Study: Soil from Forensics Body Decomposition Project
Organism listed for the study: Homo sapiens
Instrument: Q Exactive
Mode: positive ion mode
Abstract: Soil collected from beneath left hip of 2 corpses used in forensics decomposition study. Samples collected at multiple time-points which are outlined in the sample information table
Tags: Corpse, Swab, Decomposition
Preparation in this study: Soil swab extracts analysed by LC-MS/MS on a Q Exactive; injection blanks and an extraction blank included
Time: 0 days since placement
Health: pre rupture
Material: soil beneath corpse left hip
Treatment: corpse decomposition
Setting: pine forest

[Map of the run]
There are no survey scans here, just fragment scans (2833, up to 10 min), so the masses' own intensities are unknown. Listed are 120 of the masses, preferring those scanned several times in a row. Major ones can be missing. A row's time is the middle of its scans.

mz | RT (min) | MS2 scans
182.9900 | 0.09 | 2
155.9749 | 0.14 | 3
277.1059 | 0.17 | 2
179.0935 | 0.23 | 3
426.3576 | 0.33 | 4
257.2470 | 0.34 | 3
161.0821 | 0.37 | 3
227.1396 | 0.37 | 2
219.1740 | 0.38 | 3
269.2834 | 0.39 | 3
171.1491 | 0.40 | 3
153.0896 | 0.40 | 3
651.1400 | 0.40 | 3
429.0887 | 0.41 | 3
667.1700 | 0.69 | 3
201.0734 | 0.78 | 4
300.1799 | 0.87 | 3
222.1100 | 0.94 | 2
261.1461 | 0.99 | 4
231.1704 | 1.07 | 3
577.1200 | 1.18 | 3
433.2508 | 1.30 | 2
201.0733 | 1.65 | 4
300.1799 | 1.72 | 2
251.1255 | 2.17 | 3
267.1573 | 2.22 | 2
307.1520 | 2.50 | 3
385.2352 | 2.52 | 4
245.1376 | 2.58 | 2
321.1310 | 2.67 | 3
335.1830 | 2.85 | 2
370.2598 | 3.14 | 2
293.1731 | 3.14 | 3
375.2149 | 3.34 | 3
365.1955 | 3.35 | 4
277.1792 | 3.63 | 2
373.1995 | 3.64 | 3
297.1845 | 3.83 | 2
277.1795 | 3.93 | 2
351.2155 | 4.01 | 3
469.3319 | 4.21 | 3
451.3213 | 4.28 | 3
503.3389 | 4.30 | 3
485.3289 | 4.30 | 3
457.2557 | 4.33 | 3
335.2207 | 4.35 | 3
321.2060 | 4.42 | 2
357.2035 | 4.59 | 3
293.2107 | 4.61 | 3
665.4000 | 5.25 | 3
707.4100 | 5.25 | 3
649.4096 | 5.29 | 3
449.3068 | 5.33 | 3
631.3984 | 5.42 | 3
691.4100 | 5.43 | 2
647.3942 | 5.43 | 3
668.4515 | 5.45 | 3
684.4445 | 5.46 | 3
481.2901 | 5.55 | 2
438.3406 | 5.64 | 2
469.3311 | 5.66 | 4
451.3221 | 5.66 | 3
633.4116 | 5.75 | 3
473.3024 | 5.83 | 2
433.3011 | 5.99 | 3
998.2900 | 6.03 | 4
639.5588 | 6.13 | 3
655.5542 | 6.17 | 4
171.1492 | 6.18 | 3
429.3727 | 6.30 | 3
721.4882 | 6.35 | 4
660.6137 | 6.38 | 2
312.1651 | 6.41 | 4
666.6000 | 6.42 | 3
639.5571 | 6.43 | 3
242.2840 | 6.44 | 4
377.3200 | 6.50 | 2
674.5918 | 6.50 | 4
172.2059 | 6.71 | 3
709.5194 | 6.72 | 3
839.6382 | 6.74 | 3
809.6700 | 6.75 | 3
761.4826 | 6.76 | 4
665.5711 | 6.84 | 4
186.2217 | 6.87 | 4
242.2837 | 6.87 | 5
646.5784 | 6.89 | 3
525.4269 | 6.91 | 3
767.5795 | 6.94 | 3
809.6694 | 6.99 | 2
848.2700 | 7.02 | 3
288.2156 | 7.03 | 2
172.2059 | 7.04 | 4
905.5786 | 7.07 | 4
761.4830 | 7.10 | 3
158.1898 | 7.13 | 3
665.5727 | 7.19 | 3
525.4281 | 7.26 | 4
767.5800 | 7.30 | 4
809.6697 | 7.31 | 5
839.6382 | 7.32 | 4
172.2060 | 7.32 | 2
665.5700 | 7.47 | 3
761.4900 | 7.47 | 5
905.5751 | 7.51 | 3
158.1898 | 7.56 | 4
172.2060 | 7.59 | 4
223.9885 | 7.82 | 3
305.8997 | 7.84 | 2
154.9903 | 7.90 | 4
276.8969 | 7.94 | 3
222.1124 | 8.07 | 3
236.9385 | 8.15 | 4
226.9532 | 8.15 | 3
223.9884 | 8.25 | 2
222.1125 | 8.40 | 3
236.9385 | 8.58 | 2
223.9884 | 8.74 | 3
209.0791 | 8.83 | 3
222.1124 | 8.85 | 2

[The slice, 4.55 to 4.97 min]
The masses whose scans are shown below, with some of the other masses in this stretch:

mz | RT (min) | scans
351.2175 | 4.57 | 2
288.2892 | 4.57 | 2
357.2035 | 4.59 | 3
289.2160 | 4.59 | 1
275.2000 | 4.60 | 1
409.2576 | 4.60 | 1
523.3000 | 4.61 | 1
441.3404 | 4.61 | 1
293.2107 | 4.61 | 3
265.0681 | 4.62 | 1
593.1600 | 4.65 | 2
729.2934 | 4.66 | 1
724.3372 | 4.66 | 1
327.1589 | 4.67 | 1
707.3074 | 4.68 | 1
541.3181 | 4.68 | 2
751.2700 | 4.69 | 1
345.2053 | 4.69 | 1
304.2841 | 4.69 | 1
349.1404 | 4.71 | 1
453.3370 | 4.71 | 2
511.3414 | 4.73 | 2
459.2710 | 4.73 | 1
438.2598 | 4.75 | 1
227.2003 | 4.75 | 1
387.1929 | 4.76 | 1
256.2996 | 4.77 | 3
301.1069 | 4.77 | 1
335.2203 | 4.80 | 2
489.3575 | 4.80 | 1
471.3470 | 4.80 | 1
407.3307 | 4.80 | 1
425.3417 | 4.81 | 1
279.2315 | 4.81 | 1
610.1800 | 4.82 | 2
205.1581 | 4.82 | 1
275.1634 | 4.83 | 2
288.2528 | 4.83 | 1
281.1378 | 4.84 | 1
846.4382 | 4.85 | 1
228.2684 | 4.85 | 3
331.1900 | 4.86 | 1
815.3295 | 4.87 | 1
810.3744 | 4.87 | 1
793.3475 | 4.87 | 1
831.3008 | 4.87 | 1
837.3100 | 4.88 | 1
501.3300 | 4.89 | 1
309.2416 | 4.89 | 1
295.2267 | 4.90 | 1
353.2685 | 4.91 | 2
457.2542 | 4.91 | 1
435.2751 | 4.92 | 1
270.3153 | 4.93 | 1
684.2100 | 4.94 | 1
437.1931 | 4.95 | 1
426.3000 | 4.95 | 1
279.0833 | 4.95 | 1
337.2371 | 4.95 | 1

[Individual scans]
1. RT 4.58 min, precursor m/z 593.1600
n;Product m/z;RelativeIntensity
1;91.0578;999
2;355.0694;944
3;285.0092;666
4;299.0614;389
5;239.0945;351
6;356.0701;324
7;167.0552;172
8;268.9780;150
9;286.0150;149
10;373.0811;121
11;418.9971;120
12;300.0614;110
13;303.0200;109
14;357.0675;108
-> Reads as siloxane background ion. Estimated probability 0.95.

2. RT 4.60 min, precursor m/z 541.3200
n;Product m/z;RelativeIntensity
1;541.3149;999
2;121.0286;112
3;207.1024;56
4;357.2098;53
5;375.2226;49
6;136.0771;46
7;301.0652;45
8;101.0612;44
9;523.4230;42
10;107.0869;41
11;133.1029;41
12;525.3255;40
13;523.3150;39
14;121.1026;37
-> No confident formula. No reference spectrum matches.

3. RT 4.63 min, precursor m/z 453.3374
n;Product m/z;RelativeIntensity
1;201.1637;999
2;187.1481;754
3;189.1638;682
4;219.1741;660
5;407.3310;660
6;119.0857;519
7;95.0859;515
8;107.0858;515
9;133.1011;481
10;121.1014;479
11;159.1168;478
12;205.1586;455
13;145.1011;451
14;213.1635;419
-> Composition C30H45O3+; not identified further. Estimated probability 1.00.
Peaks: m/z 95.0859 C7H11+; m/z 107.0858 C8H11+; m/z 119.0857 C9H11+; m/z 145.1011 C11H13+; m/z 159.1168 C12H15+; m/z 187.1481 C14H19+; m/z 189.1638 C14H21+; m/z 201.1637 C15H21+; m/z 205.1586 C14H21O+; m/z 213.1635 C16H21+; m/z 219.1741 C15H23O+; m/z 407.3310 C29H43O+ (CH2O2 lost)

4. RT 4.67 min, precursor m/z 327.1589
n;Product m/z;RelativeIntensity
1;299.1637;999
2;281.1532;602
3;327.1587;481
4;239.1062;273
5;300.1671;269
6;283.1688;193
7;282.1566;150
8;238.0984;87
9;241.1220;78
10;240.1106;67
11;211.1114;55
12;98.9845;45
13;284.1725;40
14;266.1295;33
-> Composition C20H23O4+; not identified further. Estimated probability 1.00.
Peaks: m/z 211.1114 C15H15O+; m/z 239.1062 C16H15O2+ (C4H8O2 lost); m/z 241.1220 C16H17O2+ (C4H6O2 lost); m/z 281.1532 C19H21O2+ (CH2O2 lost); m/z 283.1688 C19H23O2+ (CO2 lost); m/z 299.1637 C19H23O3+ (CO lost); m/z 327.1587 C20H23O4+ (precursor)

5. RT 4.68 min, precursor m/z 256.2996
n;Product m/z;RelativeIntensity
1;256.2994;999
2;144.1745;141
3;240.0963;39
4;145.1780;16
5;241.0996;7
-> Composition C17H38N+; not identified further. Estimated probability 0.98.
Peaks: m/z 144.1745 C9H22N+; m/z 256.2994 C17H38N+ (precursor)

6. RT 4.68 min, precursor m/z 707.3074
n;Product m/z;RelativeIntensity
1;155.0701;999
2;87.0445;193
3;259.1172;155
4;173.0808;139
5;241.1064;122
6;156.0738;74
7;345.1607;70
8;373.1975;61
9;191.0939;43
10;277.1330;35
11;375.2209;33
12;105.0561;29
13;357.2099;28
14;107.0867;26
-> Composition C32H51O17+; not identified further. Estimated probability 1.00. Likely class: Carboxylic acids and derivatives.
Peaks: m/z 87.0445 C4H7O2+; m/z 155.0701 C8H11O3+; m/z 173.0808 C8H13O4+; m/z 241.1064 C12H17O5+; m/z 259.1172 C12H19O6+

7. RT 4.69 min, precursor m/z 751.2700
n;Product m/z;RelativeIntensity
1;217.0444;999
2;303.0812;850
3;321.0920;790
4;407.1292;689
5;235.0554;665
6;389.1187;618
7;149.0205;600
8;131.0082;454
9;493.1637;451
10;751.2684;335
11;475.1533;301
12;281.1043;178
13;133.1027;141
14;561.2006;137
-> No confident formula. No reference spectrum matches.

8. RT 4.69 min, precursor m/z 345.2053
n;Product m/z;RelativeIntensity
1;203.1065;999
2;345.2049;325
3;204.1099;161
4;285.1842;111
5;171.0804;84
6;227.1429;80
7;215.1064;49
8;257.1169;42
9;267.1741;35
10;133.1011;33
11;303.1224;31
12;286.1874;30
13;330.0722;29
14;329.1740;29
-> C21H29O4+; most likely C21H28O4 as [M+H]+. No structure assigned. Estimated probability 0.94.
Peaks: m/z 171.0804 C12H11O+; m/z 203.1065 C13H15O2+; m/z 215.1064 C14H15O2+; m/z 227.1429 C16H19O+; m/z 257.1169 C16H17O3+ (C5H12O lost); m/z 285.1842 C19H25O2+ (C2H4O2 lost); m/z 345.2049 C21H29O4+ (precursor)
Candidates for C21H28O4 [M+H]+, with the chance of each: Methyl 15-hydroxy-7-oxodehydroabietate, COC(=O)C1(C)CCCC2(C)c3ccc(C(C)(C)O)cc3C(=O)CC12, p=0.38; COC(=O)C1(C)CCCC2(C)c3cc(OC)c(C(C)=O)cc3CCC12, p=0.27; COC(=O)C1(C)CCCC2(C)c3cc(O)c(C(C)C)cc3C(=O)CC12, p=0.05; none of these, p=0.30

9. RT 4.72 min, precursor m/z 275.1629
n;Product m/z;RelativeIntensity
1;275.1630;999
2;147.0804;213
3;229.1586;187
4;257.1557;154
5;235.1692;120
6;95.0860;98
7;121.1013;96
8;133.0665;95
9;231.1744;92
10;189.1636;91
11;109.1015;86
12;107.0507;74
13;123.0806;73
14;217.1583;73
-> Tentatively Podocarpic acid, CC1(C(=O)O)CCCC2(C)c3cc(O)ccc3CCC12 or a related isomer (C17H22O3, [M+H]+). Estimated probability 0.51.
Peaks: m/z 95.0860 C7H11+; m/z 109.1015 C8H13+; m/z 123.0806 C8H11O+; m/z 147.0804 C10H11O+; m/z 189.1636 C14H21+ (C3H2O3 lost); m/z 217.1583 C15H21O+ (C2H2O2 lost); m/z 229.1586 C16H21O+ (CH2O2 lost); m/z 231.1744 C16H23O+ (CO2 lost); m/z 275.1630 C17H23O3+ (precursor)
Candidates for C17H22O3 [M+H]+, with the chance of each: Podocarpic acid, CC1(C(=O)O)CCCC2(C)c3cc(O)ccc3CCC12, p=0.32; 13-Hydroxy-8,11,13-podocarpatrien-18-oic acid, CC1(C(=O)O)CCCC2(C)c3ccc(O)cc3CCC12, p=0.16; none of these, p=0.52

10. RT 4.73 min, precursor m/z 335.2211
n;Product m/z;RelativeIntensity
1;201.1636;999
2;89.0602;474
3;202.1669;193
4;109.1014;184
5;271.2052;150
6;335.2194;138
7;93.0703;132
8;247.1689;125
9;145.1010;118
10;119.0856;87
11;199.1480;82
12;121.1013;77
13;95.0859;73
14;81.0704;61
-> Composition C20H31O4+; not identified further. Estimated probability 1.00.
Peaks: m/z 81.0704 C6H9+; m/z 93.0703 C7H9+; m/z 95.0859 C7H11+; m/z 109.1014 C8H13+; m/z 119.0856 C9H11+; m/z 145.1010 C11H13+; m/z 199.1480 C15H19+; m/z 201.1636 C15H21+; m/z 247.1689 C16H23O2+ (C4H8O2 lost); m/z 271.2052 C19H27O+ (CH2O2 + H2O lost); m/z 335.2194 C20H31O4+ (precursor)

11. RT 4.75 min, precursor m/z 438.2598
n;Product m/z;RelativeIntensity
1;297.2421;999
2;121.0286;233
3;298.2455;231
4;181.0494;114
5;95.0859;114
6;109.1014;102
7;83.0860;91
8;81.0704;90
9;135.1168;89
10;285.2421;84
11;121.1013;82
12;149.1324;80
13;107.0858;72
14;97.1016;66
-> LPE 15:1, C20H40NO7P, [M+H]+; lysophosphatidylethanolamine by its class-specific fragments. The chain is known only by its carbons and double bonds.
Peaks: m/z 81.0704 C6H9+; m/z 83.0860 C6H11+; m/z 95.0859 C7H11+; m/z 97.1016 C7H13+; m/z 107.0858 C8H11+; m/z 109.1014 C8H13+; m/z 121.0286 C7H5O2+; m/z 135.1168 C10H15+; m/z 149.1324 C11H17+; m/z 181.0494 C9H9O4+; m/z 285.2421 C17H33O3+; m/z 297.2421 C18H33O3+

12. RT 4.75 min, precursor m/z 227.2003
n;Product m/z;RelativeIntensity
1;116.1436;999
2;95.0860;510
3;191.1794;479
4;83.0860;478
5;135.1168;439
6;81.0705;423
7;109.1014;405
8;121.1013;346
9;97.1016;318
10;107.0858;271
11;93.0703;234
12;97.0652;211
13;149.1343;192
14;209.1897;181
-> Precursor loses H2O to 209.1897, 2 H2O to 191.1794. Small ions: 109.1014 C8H13+, 97.1016 C7H13+, 97.0652 C6H9O+, 95.0860 C7H11+, 83.0860 C6H11+, 81.0705 C6H9+. No confident formula. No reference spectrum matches.

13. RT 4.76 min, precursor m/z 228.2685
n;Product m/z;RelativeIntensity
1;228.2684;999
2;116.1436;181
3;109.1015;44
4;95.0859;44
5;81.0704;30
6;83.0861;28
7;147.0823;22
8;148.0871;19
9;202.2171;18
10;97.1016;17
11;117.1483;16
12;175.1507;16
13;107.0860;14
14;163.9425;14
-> Composition C15H34N+; not identified further. Estimated probability 1.00. Likely class: Organonitrogen compounds.
Peaks: m/z 83.0861 C6H11+; m/z 97.1016 C7H13+; m/z 116.1436 C7H18N+; m/z 228.2684 C15H34N+ (precursor)

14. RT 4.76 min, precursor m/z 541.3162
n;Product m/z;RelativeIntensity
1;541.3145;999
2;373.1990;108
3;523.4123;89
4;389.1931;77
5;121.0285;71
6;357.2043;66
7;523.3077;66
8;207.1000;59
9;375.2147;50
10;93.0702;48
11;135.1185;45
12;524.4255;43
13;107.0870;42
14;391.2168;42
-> Precursor loses H2O to 523.3077. Small ions: 93.0702 C7H9+. No confident formula. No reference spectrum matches.

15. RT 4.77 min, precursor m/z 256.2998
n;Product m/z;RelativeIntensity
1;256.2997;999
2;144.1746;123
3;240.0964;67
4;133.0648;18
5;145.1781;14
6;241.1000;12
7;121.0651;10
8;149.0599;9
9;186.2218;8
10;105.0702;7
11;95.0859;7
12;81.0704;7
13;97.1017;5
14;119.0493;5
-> Composition C17H38N+; not identified further. Estimated probability 0.98.
Peaks: m/z 97.1017 C7H13+; m/z 144.1746 C9H22N+; m/z 186.2218 C12H28N+ (C5H10 lost); m/z 256.2997 C17H38N+ (precursor)

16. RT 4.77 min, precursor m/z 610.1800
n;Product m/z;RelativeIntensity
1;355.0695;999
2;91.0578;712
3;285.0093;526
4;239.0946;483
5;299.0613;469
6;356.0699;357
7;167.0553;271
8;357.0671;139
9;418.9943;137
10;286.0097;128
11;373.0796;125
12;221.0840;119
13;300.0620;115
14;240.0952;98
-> Reads as siloxane background ion. Estimated probability 0.95.

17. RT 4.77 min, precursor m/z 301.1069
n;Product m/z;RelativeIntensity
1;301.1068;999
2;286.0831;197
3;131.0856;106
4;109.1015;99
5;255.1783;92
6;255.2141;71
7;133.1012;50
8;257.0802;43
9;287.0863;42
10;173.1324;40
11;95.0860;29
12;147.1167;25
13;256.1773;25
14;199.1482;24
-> C17H17O5+; most likely C17H16O5 as [M+H]+. No structure assigned. Estimated probability 0.75.
Peaks: m/z 95.0860 C7H11+; m/z 131.0856 C10H11+; m/z 257.0802 C15H13O4+ (C2H4O lost); m/z 286.0831 C16H14O5+•; m/z 301.1068 C17H17O5+ (precursor)

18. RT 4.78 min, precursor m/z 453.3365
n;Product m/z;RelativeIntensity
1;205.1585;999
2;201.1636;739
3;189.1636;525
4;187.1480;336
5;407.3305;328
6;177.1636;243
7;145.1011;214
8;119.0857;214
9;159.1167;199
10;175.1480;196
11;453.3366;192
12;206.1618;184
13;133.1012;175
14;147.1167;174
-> Composition C30H45O3+; not identified further. Estimated probability 1.00.
Peaks: m/z 119.0857 C9H11+; m/z 145.1011 C11H13+; m/z 147.1167 C11H15+; m/z 159.1167 C12H15+; m/z 175.1480 C13H19+; m/z 177.1636 C13H21+; m/z 187.1480 C14H19+; m/z 189.1636 C14H21+; m/z 201.1636 C15H21+; m/z 205.1585 C14H21O+; m/z 407.3305 C29H43O+ (CH2O2 lost); m/z 453.3366 C30H45O3+ (precursor)

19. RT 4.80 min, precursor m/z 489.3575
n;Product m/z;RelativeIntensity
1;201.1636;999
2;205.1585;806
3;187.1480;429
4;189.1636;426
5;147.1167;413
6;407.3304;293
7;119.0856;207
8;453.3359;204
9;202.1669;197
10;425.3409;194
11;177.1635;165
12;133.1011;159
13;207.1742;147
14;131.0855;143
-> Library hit: euscaphic acid; C30H48O5; [M+H]+; CC1CCC2(C(=O)O)CCC3(C)C(=CCC4C5(C)CC(O)C(O)C(C)(C)C5CCC43C)C2C1(C)O. Ambiguous: arjunic acid (CC1(C)CCC2(C(=O)O)CCC3(C)C(=CCC4C5(C)CC(O)C(O)C(C)(C)C5CCC43C)C2C1O) fits too.
Peaks: m/z 119.0856 C9H11+; m/z 131.0855 C10H11+; m/z 147.1167 C11H15+; m/z 177.1635 C13H21+; m/z 187.1480 C14H19+; m/z 189.1636 C14H21+; m/z 201.1636 C15H21+; m/z 205.1585 C14H21O+; m/z 207.1742 C14H23O+; m/z 407.3304 C29H43O+; m/z 425.3409 C29H45O2+ (CH2O2 + H2O lost)

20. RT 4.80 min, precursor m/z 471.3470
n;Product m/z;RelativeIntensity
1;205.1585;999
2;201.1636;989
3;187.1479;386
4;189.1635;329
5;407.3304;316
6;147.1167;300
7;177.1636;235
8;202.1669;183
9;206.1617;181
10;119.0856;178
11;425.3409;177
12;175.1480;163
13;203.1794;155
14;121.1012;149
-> Comes out with scan 19, and the two masses fit one molecule, C30H48O5, as [M+H]+ there and [M+H-H2O]+ here. The ion is then C30H47O4+.
Peaks: m/z 119.0856 C9H11+; m/z 147.1167 C11H15+; m/z 175.1480 C13H19+; m/z 177.1636 C13H21+; m/z 187.1479 C14H19+; m/z 189.1635 C14H21+; m/z 201.1636 C15H21+; m/z 203.1794 C15H23+; m/z 205.1585 C14H21O+; m/z 407.3304 C29H43O+ (CH2O2 + H2O lost); m/z 425.3409 C29H45O2+ (CH2O2 lost)

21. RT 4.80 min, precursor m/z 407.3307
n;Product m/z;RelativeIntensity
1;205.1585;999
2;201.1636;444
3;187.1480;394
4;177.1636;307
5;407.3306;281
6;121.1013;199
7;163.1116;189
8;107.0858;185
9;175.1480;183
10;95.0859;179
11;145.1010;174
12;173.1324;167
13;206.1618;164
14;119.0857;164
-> Composition C29H43O+; not identified further. Estimated probability 0.97.
Peaks: m/z 95.0859 C7H11+; m/z 107.0858 C8H11+; m/z 119.0857 C9H11+; m/z 145.1010 C11H13+; m/z 163.1116 C11H15O+; m/z 173.1324 C13H17+; m/z 175.1480 C13H19+; m/z 177.1636 C13H21+; m/z 187.1480 C14H19+; m/z 201.1636 C15H21+; m/z 205.1585 C14H21O+; m/z 407.3306 C29H43O+ (precursor)

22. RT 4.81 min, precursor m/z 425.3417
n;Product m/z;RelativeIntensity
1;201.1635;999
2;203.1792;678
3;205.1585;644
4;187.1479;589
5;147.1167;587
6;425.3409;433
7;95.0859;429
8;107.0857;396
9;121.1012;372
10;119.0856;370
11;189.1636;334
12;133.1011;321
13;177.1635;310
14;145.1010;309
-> Composition C29H45O2+; not identified further. Estimated probability 1.00.
Peaks: m/z 95.0859 C7H11+; m/z 107.0857 C8H11+; m/z 119.0856 C9H11+; m/z 145.1010 C11H13+; m/z 147.1167 C11H15+; m/z 177.1635 C13H21+; m/z 187.1479 C14H19+; m/z 189.1636 C14H21+; m/z 201.1635 C15H21+; m/z 203.1792 C15H23+; m/z 205.1585 C14H21O+; m/z 425.3409 C29H45O2+ (precursor)

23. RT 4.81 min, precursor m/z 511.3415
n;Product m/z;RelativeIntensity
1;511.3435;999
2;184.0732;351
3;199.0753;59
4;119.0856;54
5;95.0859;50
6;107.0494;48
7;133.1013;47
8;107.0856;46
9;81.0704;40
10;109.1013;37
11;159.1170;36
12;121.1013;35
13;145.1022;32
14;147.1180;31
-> Appears at about the same time as scan 19, and the two masses fit one molecule, C30H48O5, as [M+H]+ there and [M+Na]+ here. Going by this scan only: Small ions: 159.1170 C12H15+, 119.0856 C9H11+, 109.1013 C8H13+, 107.0856 C8H11+, 107.0494 C7H7O+, 95.0859 C7H11+, 81.0704 C6H9+. No confident formula. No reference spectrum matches. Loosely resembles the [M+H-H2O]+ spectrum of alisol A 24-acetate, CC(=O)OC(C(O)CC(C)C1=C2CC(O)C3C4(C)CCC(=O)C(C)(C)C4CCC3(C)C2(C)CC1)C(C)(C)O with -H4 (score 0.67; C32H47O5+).

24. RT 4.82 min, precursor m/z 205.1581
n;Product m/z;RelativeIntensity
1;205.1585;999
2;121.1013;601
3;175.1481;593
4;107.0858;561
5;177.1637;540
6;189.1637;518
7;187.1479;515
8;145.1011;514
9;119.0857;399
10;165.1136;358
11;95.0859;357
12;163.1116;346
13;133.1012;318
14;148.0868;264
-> Composition C14H21O+; not identified further. Estimated probability 1.00.
Peaks: m/z 95.0859 C7H11+; m/z 107.0858 C8H11+ (C6H10O lost); m/z 119.0857 C9H11+ (C5H10O lost); m/z 145.1011 C11H13+ (C3H8O lost); m/z 163.1116 C11H15O+ (C3H6 lost); m/z 175.1481 C13H19+ (CH2O lost); m/z 177.1637 C13H21+ (CO lost); m/z 187.1479 C14H19+ (H2O lost); m/z 205.1585 C14H21O+ (precursor)

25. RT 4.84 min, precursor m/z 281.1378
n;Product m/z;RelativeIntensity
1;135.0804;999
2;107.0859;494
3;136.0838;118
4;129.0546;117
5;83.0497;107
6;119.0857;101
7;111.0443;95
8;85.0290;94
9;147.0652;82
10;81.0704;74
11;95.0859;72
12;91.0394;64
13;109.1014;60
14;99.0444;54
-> Composition C15H21O5+; not identified further. Estimated probability 0.99.
Peaks: m/z 81.0704 C6H9+; m/z 83.0497 C5H7O+; m/z 85.0290 C4H5O2+; m/z 91.0394 C3H7O3+; m/z 95.0859 C7H11+; m/z 99.0444 C5H7O2+; m/z 107.0859 C8H11+; m/z 109.1014 C8H13+; m/z 111.0443 C6H7O2+; m/z 119.0857 C9H11+; m/z 129.0546 C6H9O3+; m/z 135.0804 C9H11O+; m/z 147.0652 C6H11O4+
Candidates for C15H22O6 [M+H-H2O]+, with the chance of each: Cc1ccc(C2OC(CO)C(O)C(C(O)CO)O2)cc1C, p=0.09; Cc1ccc(C2OCC(O)C(C(O)C(O)CO)O2)c(C)c1, p=0.05; none of these, p=0.86

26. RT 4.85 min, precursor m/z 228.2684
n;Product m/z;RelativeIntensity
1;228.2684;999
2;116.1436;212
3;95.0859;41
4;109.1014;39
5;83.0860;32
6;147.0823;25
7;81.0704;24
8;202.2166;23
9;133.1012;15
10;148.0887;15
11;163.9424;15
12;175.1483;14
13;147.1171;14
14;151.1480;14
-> Composition C15H34N+; not identified further. This scan alone may not settle the call. Estimated probability 0.95.
Peaks: m/z 83.0860 C6H11+; m/z 116.1436 C7H18N+; m/z 228.2684 C15H34N+ (precursor)

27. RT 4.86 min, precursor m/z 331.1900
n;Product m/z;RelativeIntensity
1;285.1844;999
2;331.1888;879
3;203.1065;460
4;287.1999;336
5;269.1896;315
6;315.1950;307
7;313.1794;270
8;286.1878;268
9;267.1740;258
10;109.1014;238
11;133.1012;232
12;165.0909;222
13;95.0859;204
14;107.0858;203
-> Composition C20H27O4+; not identified further. Estimated probability 1.00.
Peaks: m/z 95.0859 C7H11+; m/z 107.0858 C8H11+; m/z 109.1014 C8H13+; m/z 165.0909 C10H13O2+; m/z 203.1065 C13H15O2+; m/z 267.1740 C19H23O+ (CH2O2 + H2O lost); m/z 269.1896 C19H25O+ (CH2O3 lost); m/z 285.1844 C19H25O2+ (CH2O2 lost); m/z 287.1999 C19H27O2+ (CO2 lost); m/z 313.1794 C20H25O3+ (H2O lost); m/z 331.1888 C20H27O4+ (precursor)

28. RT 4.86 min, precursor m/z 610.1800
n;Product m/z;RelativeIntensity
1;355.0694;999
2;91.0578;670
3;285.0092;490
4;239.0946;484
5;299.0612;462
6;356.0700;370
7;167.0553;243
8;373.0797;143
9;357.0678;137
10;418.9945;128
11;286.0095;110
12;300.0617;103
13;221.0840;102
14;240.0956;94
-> Reads as siloxane background ion. Estimated probability 0.95.

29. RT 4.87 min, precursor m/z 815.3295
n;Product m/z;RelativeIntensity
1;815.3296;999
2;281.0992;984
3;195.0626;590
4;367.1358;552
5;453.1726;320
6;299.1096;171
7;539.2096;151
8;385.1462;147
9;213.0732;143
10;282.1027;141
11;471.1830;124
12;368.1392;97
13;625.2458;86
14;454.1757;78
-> Likely CC(O)CC(=O)OC(C)CC(=O)OC(C)CC(=O)OC(C)CC(=O)OC(C)CC(=O)OC(C)CC(=O)OC(C)CC(=O)OC(C)CC(=O)OC(C)CC(=O)O (C36H56O19, [M+Na]+). Estimated probability 0.78.
Peaks: m/z 195.0626 C8H12NaO4+; m/z 213.0732 C8H14NaO5+; m/z 281.0992 C12H18NaO6+; m/z 299.1096 C12H20NaO7+; m/z 367.1358 C16H24NaO8+; m/z 385.1462 C16H26NaO9+; m/z 453.1726 C20H30NaO10+; m/z 471.1830 C20H32NaO11+; m/z 539.2096 C24H36NaO12+; m/z 625.2458 C28H42NaO14+; m/z 815.3296 C36H56NaO19+ (precursor)
Candidates for C36H56O19 [M+Na]+, with the chance of each: CC(O)CC(=O)OC(C)CC(=O)OC(C)CC(=O)OC(C)CC(=O)OC(C)CC(=O)OC(C)CC(=O)OC(C)CC(=O)OC(C)CC(=O)OC(C)CC(=O)O, p=0.78; none of these, p=0.22

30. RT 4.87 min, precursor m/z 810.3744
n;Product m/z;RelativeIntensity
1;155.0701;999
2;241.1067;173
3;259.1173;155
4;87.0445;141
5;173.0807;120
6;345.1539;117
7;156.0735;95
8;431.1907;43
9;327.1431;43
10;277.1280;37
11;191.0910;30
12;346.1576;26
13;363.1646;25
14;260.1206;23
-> Appears at about the same time as scan 29, and the two masses fit one molecule, C36H56O19, as [M+Na]+ there and [M+NH4]+ here. Likely CC(O)CC(=O)OC(C)CC(=O)OC(C)CC(=O)OC(C)CC(=O)OC(C)CC(=O)OC(C)CC(=O)OC(C)CC(=O)OC(C)CC(=O)OC(C)CC(=O)O (C36H56O19, [M+NH4]+). Estimated probability 0.75.
Peaks: m/z 87.0445 C4H7O2+; m/z 155.0701 C8H11O3+; m/z 173.0807 C8H13O4+; m/z 241.1067 C12H17O5+; m/z 259.1173 C12H19O6+; m/z 327.1431 C16H23O7+; m/z 345.1539 C16H25O8+; m/z 431.1907 C20H31O10+
Candidates for C36H56O19 [M+NH4]+, with the chance of each: CC(O)CC(=O)OC(C)CC(=O)OC(C)CC(=O)OC(C)CC(=O)OC(C)CC(=O)OC(C)CC(=O)OC(C)CC(=O)OC(C)CC(=O)OC(C)CC(=O)O, p=0.75; none of these, p=0.25

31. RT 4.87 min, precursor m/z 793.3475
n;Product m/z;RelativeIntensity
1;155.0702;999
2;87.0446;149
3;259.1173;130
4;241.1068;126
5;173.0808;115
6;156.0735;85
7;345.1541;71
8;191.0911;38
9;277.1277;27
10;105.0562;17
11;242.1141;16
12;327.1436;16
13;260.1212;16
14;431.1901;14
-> Appears at about the same time as scan 29, and together they fit one molecule, C36H56O19, as [M+Na]+ there and [M+H]+ here. Tentatively CC(O)CC(=O)OC(C)CC(=O)OC(C)CC(=O)OC(C)CC(=O)OC(C)CC(=O)OC(C)CC(=O)OC(C)CC(=O)OC(C)CC(=O)OC(C)CC(=O)O (C36H56O19, [M+H]+). Estimated probability 0.68.
Peaks: m/z 87.0446 C4H7O2+; m/z 155.0702 C8H11O3+; m/z 173.0808 C8H13O4+; m/z 241.1068 C12H17O5+; m/z 259.1173 C12H19O6+; m/z 345.1541 C16H25O8+
Candidates for C36H56O19 [M+H]+, with the chance of each: CC(O)CC(=O)OC(C)CC(=O)OC(C)CC(=O)OC(C)CC(=O)OC(C)CC(=O)OC(C)CC(=O)OC(C)CC(=O)OC(C)CC(=O)OC(C)CC(=O)O, p=0.68; none of these, p=0.32

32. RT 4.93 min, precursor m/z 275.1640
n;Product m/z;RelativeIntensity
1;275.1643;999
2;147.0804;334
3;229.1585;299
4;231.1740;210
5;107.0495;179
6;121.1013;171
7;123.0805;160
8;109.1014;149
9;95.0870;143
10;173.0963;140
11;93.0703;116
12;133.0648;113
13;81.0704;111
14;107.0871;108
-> Composition C17H23O3+; not identified further. Estimated probability 1.00.
Peaks: m/z 81.0704 C6H9+; m/z 93.0703 C7H9+; m/z 107.0495 C7H7O+; m/z 109.1014 C8H13+; m/z 123.0805 C8H11O+; m/z 133.0648 C9H9O+; m/z 147.0804 C10H11O+; m/z 173.0963 C12H13O+; m/z 229.1585 C16H21O+ (CH2O2 lost); m/z 231.1740 C16H23O+ (CO2 lost); m/z 275.1643 C17H23O3+ (precursor)

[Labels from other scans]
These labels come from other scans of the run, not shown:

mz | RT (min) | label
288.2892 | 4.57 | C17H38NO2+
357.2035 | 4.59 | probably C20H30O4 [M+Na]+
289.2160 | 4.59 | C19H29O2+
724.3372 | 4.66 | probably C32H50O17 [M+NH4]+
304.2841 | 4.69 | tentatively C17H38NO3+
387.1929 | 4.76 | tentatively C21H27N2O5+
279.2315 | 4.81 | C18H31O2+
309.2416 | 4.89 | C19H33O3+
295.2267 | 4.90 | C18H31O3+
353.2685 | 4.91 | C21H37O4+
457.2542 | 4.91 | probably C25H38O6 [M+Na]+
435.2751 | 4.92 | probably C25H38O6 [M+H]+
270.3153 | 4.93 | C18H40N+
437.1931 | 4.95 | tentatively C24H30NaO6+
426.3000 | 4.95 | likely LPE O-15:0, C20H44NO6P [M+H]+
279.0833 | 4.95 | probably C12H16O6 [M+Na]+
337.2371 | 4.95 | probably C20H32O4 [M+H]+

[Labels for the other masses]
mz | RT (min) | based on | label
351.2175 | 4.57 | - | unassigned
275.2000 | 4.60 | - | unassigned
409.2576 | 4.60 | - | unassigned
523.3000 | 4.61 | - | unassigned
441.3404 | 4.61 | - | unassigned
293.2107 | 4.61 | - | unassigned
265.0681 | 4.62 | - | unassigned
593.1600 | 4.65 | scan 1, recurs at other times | probably a siloxane background ion (perhaps background, or a peak's tail)
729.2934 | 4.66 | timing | probably [M+Na]+ of the molecule that gives 724.3372 (C32H50O17)
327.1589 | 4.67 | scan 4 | C20H23O4+
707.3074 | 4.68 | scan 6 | C32H51O17+
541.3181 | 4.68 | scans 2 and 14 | unassigned
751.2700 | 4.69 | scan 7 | unassigned
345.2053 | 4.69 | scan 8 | probably C21H28O4 [M+H]+
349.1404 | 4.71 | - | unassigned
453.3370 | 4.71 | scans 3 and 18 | C30H45O3+
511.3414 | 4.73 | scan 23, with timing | probably [M+Na]+ of the molecule that gives 489.3575 (putatively euscaphic acid or an isomer)
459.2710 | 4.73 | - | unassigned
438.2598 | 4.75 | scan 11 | LPE 15:1, C20H40NO7P [M+H]+
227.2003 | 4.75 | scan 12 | unassigned
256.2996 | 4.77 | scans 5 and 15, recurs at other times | C17H38N+ (perhaps background, or a peak's tail)
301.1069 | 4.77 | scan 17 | probably C17H16O5 [M+H]+
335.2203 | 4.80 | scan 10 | C20H31O4+
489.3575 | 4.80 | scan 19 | putatively euscaphic acid or an isomer, C30H48O5 [M+H]+
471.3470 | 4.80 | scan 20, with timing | probably [M+H-H2O]+ of the molecule that gives 489.3575 (putatively euscaphic acid or an isomer)
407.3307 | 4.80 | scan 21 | C29H43O+
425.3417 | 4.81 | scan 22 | C29H45O2+
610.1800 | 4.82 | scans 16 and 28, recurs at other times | probably a siloxane background ion (perhaps background, or a peak's tail)
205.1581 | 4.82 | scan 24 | C14H21O+
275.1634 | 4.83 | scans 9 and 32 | tentatively Podocarpic acid or an isomer, C17H22O3 [M+H]+
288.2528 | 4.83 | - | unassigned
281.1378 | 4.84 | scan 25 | C15H21O5+
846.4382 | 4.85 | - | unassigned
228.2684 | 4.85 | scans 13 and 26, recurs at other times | C15H34N+ (perhaps background, or a peak's tail)
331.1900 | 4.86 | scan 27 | C20H27O4+
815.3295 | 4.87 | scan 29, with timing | probably [M+Na]+ of the molecule that gives 810.3744 (C36H56O19), usually a lab contaminant
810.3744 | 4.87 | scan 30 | likely CC(O)CC(=O)OC(C)CC(=O)OC(C)CC(=O)OC(C)CC(=O)OC(C)CC(=O)OC(C)CC(=O)OC(C)CC(=O)OC(C)CC(=O)OC(C)CC(=O)O, C36H56O19 [M+NH4]+, usually a lab contaminant
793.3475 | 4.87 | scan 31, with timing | probably [M+H]+ of the molecule that gives 810.3744 (C36H56O19), usually a lab contaminant
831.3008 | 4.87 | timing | probably [M+K]+ of the molecule that gives 810.3744 (C36H56O19), usually a lab contaminant
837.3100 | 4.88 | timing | probably [M+2Na-H]+ of the molecule that gives 810.3744 (C36H56O19), usually a lab contaminant
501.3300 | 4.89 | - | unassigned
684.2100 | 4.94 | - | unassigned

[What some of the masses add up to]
- At 4.66 min, 2 masses probably come from one molecule, C32H50O17: 724.3372 [M+NH4]+ and 729.2934 [M+Na]+.
- At 4.80 min, 3 masses probably come from one molecule, putatively euscaphic acid or an isomer (C30H48O5): 489.3575 [M+H]+, 511.3414 [M+Na]+ and 471.3470 [M+H-H2O]+.
- At 4.87 min, 5 masses probably come from one molecule, likely CC(O)CC(=O)OC(C)CC(=O)OC(C)CC(=O)OC(C)CC(=O)OC(C)CC(=O)OC(C)CC(=O)OC(C)CC(=O)OC(C)CC(=O)OC(C)CC(=O)O (C36H56O19), usually a lab contaminant: 810.3744 [M+NH4]+, 793.3475 [M+H]+, 815.3295 [M+Na]+, 831.3008 [M+K]+ and 837.3100 [M+2Na-H]+.